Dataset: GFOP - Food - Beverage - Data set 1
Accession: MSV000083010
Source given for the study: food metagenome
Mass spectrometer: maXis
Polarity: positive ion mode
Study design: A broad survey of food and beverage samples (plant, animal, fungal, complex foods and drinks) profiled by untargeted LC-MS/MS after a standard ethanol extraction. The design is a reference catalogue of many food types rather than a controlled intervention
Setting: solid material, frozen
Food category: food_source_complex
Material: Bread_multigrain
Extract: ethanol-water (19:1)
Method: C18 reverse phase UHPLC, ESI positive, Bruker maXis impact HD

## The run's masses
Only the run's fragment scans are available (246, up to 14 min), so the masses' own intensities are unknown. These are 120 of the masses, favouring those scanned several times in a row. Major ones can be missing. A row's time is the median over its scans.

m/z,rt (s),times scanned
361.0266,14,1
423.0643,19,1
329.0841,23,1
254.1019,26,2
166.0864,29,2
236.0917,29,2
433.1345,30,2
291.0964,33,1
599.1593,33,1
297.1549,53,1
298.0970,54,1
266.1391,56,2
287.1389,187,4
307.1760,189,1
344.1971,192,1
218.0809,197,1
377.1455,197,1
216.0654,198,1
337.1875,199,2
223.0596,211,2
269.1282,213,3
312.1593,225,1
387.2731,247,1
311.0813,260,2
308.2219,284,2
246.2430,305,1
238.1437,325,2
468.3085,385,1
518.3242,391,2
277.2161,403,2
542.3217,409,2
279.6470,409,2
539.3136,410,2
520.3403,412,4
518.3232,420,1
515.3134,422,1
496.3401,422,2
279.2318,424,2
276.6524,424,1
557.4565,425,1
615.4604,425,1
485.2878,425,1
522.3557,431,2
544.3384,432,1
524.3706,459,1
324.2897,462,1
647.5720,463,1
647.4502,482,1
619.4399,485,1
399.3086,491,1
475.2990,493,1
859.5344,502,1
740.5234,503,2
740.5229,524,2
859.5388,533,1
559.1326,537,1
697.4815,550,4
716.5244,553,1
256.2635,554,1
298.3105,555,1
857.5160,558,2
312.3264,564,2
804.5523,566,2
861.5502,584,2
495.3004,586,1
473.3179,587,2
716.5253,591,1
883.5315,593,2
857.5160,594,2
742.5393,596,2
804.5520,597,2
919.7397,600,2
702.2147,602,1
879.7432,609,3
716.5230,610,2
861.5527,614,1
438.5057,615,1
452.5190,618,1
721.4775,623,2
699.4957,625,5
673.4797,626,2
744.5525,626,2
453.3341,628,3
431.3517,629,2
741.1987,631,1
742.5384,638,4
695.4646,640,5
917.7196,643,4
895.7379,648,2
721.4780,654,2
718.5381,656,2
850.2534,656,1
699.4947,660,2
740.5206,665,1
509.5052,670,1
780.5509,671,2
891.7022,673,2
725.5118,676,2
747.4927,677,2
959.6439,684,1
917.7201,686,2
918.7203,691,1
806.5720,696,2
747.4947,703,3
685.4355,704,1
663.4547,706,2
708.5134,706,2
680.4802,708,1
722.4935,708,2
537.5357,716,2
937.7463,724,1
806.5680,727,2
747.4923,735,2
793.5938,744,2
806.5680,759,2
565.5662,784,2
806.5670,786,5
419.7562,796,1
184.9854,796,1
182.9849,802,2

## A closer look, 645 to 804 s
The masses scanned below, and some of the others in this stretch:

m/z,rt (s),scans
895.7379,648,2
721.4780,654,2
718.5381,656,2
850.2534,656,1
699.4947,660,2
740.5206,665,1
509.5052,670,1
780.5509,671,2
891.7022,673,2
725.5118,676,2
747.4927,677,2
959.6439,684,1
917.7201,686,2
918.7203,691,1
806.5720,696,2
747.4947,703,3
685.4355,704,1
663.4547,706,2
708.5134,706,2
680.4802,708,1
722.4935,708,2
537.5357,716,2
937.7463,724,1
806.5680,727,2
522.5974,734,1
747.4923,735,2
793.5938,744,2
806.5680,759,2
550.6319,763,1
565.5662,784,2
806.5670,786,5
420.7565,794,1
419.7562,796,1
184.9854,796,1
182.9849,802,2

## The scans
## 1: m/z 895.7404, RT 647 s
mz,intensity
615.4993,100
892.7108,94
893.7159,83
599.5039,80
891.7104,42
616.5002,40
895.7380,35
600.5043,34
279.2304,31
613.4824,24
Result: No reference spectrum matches. No formula scored well.

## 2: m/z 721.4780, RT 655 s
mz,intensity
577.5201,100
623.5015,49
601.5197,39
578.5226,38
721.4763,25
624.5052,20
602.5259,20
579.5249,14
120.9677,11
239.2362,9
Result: C39H71NaO8P+; most likely C39H71O8P as [M+Na]+. No structure assigned. (p = 0.93). Class: Glycerophospholipids.
Peak assignments: 721.4763: C39H71NaO8P+ (precursor) | 623.5015: C39H68NaO4+ loss of H3PO4 | 577.5201: C37H69O4+ | 239.2362: C16H31O+ | 120.9677: C2H2O4P+

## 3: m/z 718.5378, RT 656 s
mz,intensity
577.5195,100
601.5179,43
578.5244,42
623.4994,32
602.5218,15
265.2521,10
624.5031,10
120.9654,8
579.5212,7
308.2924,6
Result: [M+H]+ of PE 34:1, C39H76NO8P (rule-based lipid annotation). Sum composition; the individual chains are not resolved.
Peak assignments: 623.4994: C34H72O7P+ loss of C5H5NO | 577.5195: C37H69O4+ | 265.2521: C18H33O+

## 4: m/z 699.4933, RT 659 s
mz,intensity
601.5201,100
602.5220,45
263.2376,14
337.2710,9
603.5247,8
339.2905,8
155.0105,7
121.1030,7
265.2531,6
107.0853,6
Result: Lipid PA 36:3 (C39H71O8P, [M+H]+); chains and positions are not fixed. (p = 0.96).
Peak assignments: 601.5201: C39H69O4+ loss of H3PO4 | 339.2905: C21H39O3+ | 265.2531: C18H33O+ | 263.2376: C18H31O+ | 155.0105: C3H8O5P+ | 107.0853: C8H11+

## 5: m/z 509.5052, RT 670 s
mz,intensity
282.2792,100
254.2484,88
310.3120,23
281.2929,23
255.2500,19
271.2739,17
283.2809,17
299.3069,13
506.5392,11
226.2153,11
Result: C32H65N2O2+; most likely C32H64N2O2 as [M+H]+. No structure assigned. (p = 0.95).
Possible structures for C32H64N2O2 [M+H]+ (probability): N-[2-(tetradecanoylamino)ethyl]hexadecanamide, CCCCCCCCCCCCCCCC(=O)NCCNC(=O)CCCCCCCCCCCCC: 0.50 | something else: 0.50
Peak assignments: 282.2792: C18H36NO+ | 271.2739: C16H35N2O+ | 254.2484: C16H32NO+

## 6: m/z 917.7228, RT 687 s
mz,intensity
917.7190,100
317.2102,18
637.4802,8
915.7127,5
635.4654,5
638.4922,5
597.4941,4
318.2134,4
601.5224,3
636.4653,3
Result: Best ion formula, uncertain: C57H98NaO7+.
Peak assignments: 638.4922: C41H66O5+• | 317.2102: C20H29O3+

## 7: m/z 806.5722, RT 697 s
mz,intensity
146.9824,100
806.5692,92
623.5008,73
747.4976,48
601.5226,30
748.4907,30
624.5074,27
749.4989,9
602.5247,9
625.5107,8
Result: Best ion formula, uncertain: C44H82NNaO8P+. (p = 0.74).
Peak assignments: 806.5692: C44H82NNaO8P+ (precursor) | 748.4907: C40H72NNaO8P+ loss of C4H10 | 624.5074: C35H72NNaO4P+ | 601.5226: C42H67NO+• | 146.9824: C2H5NaO4P+

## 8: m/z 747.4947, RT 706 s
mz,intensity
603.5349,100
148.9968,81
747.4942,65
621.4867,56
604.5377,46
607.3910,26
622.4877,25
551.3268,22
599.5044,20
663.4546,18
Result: C41H73NaO8P+; most likely C41H73O8P as [M+Na]+. No structure assigned. (p = 0.94). Class: Glycerophospholipids.
Peak assignments: 747.4942: C41H73NaO8P+ (precursor) | 603.5349: C39H71O4+ | 599.5044: C39H67O4+ | 148.9968: C2H7NaO4P+

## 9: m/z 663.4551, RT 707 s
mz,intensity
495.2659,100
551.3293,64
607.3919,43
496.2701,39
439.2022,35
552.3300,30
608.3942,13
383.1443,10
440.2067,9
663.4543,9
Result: Neutral formula C42H63O4P ([M+H]+); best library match Tris(2,4-di-tert-butylphenyl)phosphate, SMILES c1(C(C)(C)C)cc(C(C)(C)C)ccc1OP(=O)(Oc1ccc(C(C)(C)C)cc1C(C)(C)C)Oc1ccc(C(C)(C)C)cc1C(C)(C)C.
Peak assignments: 663.4543: C42H64O4P+ (precursor) | 607.3919: C38H56O4P+ loss of C4H8 | 551.3293: C34H48O4P+ | 495.2659: C30H40O4P+ | 439.2022: C26H32O4P+

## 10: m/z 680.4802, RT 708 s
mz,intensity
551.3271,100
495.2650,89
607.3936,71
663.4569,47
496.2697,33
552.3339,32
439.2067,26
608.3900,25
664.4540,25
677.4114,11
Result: Elutes with scan 9, and the two masses fit one molecule, C42H63O4P, as [M+H]+ there and [M+NH4]+ here. [M+NH4]+ of C42H63O4P, probably Tris(2,4-di-tert-butylphenyl)phosphate, CC(C)(C)c1ccc(OP(=O)(Oc2ccc(C(C)(C)C)cc2C(C)(C)C)Oc2ccc(C(C)(C)C)cc2C(C)(C)C)c(C(C)(C)C)c1.

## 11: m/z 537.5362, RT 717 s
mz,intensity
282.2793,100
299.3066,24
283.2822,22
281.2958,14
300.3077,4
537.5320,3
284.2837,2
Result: [M+H]+ of C34H68N2O2; a weak lead is N-[2-(hexadecanoylamino)ethyl]hexadecanamide, CCCCCCCCCCCCCCCC(=O)NCCNC(=O)CCCCCCCCCCCCCCC or something close to it. (p = 0.68). Class: Fatty Acyls.
Peak assignments: 537.5320: C34H69N2O2+ (precursor) | 299.3066: C18H39N2O+ | 282.2793: C18H36NO+ | 281.2958: C18H37N2+

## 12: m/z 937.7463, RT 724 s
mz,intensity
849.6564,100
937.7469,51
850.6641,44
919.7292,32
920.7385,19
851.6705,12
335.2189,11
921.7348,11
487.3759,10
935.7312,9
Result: Best ion formula, uncertain: C57H102NaO8+.
Peak assignments: 937.7469: C57H102NaO8+ (precursor) | 851.6705: C52H92NaO7+ loss of C5H10O | 850.6641: C52H91NaO7+• | 849.6564: C52H90NaO7+ loss of C5H12O | 335.2189: C18H32NaO4+

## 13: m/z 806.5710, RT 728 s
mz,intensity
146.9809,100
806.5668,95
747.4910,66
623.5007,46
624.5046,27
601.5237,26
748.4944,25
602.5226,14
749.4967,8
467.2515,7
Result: Best ion formula, uncertain: C44H82NNaO8P+. (p = 0.74). Class: Glycerophospholipids.
Peak assignments: 806.5668: C44H82NNaO8P+ (precursor) | 747.4910: C41H73NaO8P+ loss of C3H9N | 601.5237: C42H67NO+• | 146.9809: C2H5NaO4P+

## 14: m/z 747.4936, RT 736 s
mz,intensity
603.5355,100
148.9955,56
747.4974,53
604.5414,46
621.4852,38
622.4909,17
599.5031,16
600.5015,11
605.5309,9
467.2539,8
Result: C41H73NaO8P+; most likely C41H73O8P as [M+Na]+. No structure assigned. (p = 0.96). Class: Glycerophospholipids.
Peak assignments: 747.4974: C41H73NaO8P+ (precursor) | 603.5355: C39H71O4+

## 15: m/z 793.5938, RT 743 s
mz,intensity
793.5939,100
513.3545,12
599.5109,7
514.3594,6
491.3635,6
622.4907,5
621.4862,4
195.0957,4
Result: C48H82NaO7+; most likely C48H82O7 as [M+Na]+. No structure assigned.

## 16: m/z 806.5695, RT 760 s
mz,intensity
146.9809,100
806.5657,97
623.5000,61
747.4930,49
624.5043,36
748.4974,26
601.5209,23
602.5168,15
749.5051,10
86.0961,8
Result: Best ion formula, uncertain: C44H82NNaO8P+. (p = 0.74).
Peak assignments: 806.5657: C44H82NNaO8P+ (precursor) | 747.4930: C41H73NaO8P+ loss of C3H9N | 146.9809: C2H5NaO4P+ | 86.0961: C5H12N+

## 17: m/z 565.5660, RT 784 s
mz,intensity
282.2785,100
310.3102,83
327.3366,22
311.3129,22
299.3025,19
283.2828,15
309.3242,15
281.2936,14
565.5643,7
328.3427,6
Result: Best ion formula, uncertain: C36H73N2O2+. A better scan would help confirm this. (p = 0.78).
Possible structures for C36H72N2O2 [M+H]+ (probability): N-[2-(hexadecanoylamino)ethyl]octadecanamide, CCCCCCCCCCCCCCCCCC(=O)NCCNC(=O)CCCCCCCCCCCCCCC: 0.19 | N-[4-(hexadecanoylamino)butyl]hexadecanamide, CCCCCCCCCCCCCCCC(=O)NCCCCNC(=O)CCCCCCCCCCCCCCC: 0.11 | something else: 0.70
Peak assignments: 565.5643: C36H73N2O2+ (precursor) | 327.3366: C20H43N2O+ | 310.3102: C20H40NO+ | 282.2785: C18H36NO+

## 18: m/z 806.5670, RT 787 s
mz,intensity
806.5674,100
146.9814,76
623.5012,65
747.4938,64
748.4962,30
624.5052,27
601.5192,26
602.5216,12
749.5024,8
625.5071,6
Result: Best ion formula, uncertain: C44H82NNaO8P+. (p = 0.74). Class: Glycerophospholipids.
Peak assignments: 806.5674: C44H82NNaO8P+ (precursor) | 747.4938: C41H73NaO8P+ loss of C3H9N | 601.5192: C39H69O4+ | 146.9814: C2H5NaO4P+

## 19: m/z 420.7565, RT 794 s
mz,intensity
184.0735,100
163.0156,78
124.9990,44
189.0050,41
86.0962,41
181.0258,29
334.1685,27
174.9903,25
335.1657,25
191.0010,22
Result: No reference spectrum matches. No formula scored well. Fragments with one fitting formula: 86.0962 C5H12N+.

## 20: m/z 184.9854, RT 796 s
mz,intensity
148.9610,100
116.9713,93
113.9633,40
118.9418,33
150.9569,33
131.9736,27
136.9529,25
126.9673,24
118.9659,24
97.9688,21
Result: Likely inorganic or metal-containing ion. (p = 0.80)

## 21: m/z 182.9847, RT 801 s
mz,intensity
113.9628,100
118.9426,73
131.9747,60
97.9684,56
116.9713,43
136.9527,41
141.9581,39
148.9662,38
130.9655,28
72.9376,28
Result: Likely inorganic or metal-containing ion. (p = 0.80)

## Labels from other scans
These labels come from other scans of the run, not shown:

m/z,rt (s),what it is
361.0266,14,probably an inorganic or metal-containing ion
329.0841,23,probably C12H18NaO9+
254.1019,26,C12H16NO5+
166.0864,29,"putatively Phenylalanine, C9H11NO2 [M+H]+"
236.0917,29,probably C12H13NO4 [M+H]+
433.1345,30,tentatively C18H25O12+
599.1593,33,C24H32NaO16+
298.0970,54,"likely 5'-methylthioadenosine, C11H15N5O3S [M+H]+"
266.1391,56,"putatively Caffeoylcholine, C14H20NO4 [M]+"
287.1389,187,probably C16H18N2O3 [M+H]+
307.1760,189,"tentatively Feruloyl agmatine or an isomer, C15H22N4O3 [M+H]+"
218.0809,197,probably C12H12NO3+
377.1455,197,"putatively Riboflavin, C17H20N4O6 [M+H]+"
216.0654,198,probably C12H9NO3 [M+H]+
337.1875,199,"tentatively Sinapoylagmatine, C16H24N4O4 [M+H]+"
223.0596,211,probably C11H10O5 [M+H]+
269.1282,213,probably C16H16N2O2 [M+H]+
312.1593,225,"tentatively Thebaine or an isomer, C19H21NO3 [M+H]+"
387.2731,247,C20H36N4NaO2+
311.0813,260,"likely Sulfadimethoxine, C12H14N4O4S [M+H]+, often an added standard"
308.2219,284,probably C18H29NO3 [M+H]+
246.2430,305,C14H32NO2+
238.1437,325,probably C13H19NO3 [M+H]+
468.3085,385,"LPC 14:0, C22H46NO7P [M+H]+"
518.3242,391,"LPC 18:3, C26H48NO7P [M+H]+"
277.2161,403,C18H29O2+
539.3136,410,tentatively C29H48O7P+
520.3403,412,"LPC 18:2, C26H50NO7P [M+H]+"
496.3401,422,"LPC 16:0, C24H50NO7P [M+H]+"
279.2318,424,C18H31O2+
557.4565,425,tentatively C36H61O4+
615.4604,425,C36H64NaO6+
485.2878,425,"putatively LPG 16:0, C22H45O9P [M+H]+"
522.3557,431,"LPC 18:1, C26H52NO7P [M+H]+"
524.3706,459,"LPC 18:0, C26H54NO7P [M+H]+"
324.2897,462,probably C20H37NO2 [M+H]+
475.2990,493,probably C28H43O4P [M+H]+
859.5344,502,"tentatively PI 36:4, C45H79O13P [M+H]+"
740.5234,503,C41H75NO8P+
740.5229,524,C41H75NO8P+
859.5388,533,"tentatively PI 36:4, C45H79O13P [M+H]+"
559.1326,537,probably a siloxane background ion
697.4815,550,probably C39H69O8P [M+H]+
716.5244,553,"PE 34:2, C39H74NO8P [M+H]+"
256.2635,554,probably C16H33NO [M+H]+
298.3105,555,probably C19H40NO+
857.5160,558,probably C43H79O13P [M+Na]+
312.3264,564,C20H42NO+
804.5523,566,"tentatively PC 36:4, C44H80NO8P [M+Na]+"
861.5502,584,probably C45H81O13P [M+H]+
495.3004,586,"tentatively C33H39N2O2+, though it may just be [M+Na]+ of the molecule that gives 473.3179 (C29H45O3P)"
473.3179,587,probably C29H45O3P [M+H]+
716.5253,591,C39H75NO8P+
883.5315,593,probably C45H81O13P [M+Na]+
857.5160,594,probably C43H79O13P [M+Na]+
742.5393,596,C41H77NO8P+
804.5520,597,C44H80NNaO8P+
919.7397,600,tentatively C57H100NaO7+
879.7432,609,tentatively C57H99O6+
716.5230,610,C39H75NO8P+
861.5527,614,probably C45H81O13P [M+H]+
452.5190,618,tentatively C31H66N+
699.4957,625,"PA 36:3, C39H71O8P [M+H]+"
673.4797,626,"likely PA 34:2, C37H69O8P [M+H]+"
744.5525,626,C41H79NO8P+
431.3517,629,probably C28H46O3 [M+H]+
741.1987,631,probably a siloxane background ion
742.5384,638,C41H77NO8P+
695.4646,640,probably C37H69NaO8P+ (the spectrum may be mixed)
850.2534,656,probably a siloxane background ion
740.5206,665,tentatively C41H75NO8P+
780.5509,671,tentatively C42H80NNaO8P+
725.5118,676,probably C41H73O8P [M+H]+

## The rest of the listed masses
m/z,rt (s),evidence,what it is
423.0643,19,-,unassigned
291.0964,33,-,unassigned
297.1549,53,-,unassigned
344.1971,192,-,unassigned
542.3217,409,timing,probably [M+Na]+ of the molecule that gives 520.3403 (LPC 18:2)
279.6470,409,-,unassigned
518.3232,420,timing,probably [M+Na]+ of the molecule that gives 496.3401 (LPC 16:0)
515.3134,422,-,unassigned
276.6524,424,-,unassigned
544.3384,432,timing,probably [M+Na]+ of the molecule that gives 522.3557 (LPC 18:1)
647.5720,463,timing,probably [2M+H]+ of the molecule that gives 324.2897 (C20H37NO2)
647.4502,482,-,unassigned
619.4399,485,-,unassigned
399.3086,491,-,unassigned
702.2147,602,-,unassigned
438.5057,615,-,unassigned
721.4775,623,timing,probably [M+Na]+ of the molecule that gives 699.4957 (PA 36:3)
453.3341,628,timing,probably [M+Na]+ of the molecule that gives 431.3517 (C28H46O3)
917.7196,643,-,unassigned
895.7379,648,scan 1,unassigned
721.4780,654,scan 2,probably C39H71O8P [M+Na]+
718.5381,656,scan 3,"PE 34:1, C39H76NO8P [M+H]+"
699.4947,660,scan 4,"PA 36:3, C39H71O8P [M+H]+"
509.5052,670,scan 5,probably C32H64N2O2 [M+H]+
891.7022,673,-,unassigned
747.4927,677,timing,probably [M+Na]+ of the molecule that gives 725.5118 (C41H73O8P)
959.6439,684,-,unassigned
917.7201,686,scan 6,tentatively C57H98NaO7+
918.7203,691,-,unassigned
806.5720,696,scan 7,tentatively C44H82NNaO8P+
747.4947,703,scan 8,probably C41H73O8P [M+Na]+
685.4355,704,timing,"probably [M+Na]+ of the molecule that gives 663.4547 (putatively Tris(2,4-di-tert-butylphenyl)phosphate), usually a lab contaminant"
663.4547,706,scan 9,"putatively Tris(2,4-di-tert-butylphenyl)phosphate, C42H63O4P [M+H]+, usually a lab contaminant"
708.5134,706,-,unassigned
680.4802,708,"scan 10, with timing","probably [M+NH4]+ of the molecule that gives 663.4547 (putatively Tris(2,4-di-tert-butylphenyl)phosphate), usually a lab contaminant"
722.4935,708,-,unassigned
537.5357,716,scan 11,"tentatively N-[2-(hexadecanoylamino)ethyl]hexadecanamide or an isomer, C34H68N2O2 [M+H]+, usually a lab contaminant"
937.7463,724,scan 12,tentatively C57H102NaO8+
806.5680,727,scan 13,tentatively C44H82NNaO8P+
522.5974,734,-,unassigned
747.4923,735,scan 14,probably C41H73O8P [M+Na]+
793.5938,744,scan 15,probably C48H82O7 [M+Na]+
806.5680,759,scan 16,tentatively C44H82NNaO8P+
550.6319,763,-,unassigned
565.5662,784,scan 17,tentatively C36H73N2O2+
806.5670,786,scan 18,tentatively C44H82NNaO8P+
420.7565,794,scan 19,unassigned
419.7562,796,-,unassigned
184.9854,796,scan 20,probably an inorganic or metal-containing ion
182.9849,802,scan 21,probably an inorganic or metal-containing ion

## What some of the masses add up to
- At 412 s, 2 masses probably come from one molecule, LPC 18:2 (C26H50NO7P): 520.3403 [M+H]+ and 542.3217 [M+Na]+.
- At 422 s, 2 masses probably come from one molecule, LPC 16:0 (C24H50NO7P): 496.3401 [M+H]+ and 518.3232 [M+Na]+.
- At 431 s, 2 masses probably come from one molecule, LPC 18:1 (C26H52NO7P): 522.3557 [M+H]+ and 544.3384 [M+Na]+.
- At 462 s, 2 masses probably come from one molecule, C20H37NO2: 324.2897 [M+H]+ and 647.5720 [2M+H]+.
- At 625 s, 2 masses probably come from one molecule, PA 36:3 (C39H71O8P): 699.4957 [M+H]+ and 721.4775 [M+Na]+.
- At 629 s, 2 masses probably come from one molecule, C28H46O3: 431.3517 [M+H]+ and 453.3341 [M+Na]+.
- At 676 s, 2 masses probably come from one molecule, C41H73O8P: 725.5118 [M+H]+ and 747.4927 [M+Na]+.
- At 706 s, 3 masses probably come from one molecule, putatively Tris(2,4-di-tert-butylphenyl)phosphate (C42H63O4P), usually a lab contaminant: 663.4547 [M+H]+, 685.4355 [M+Na]+ and 680.4802 [M+NH4]+.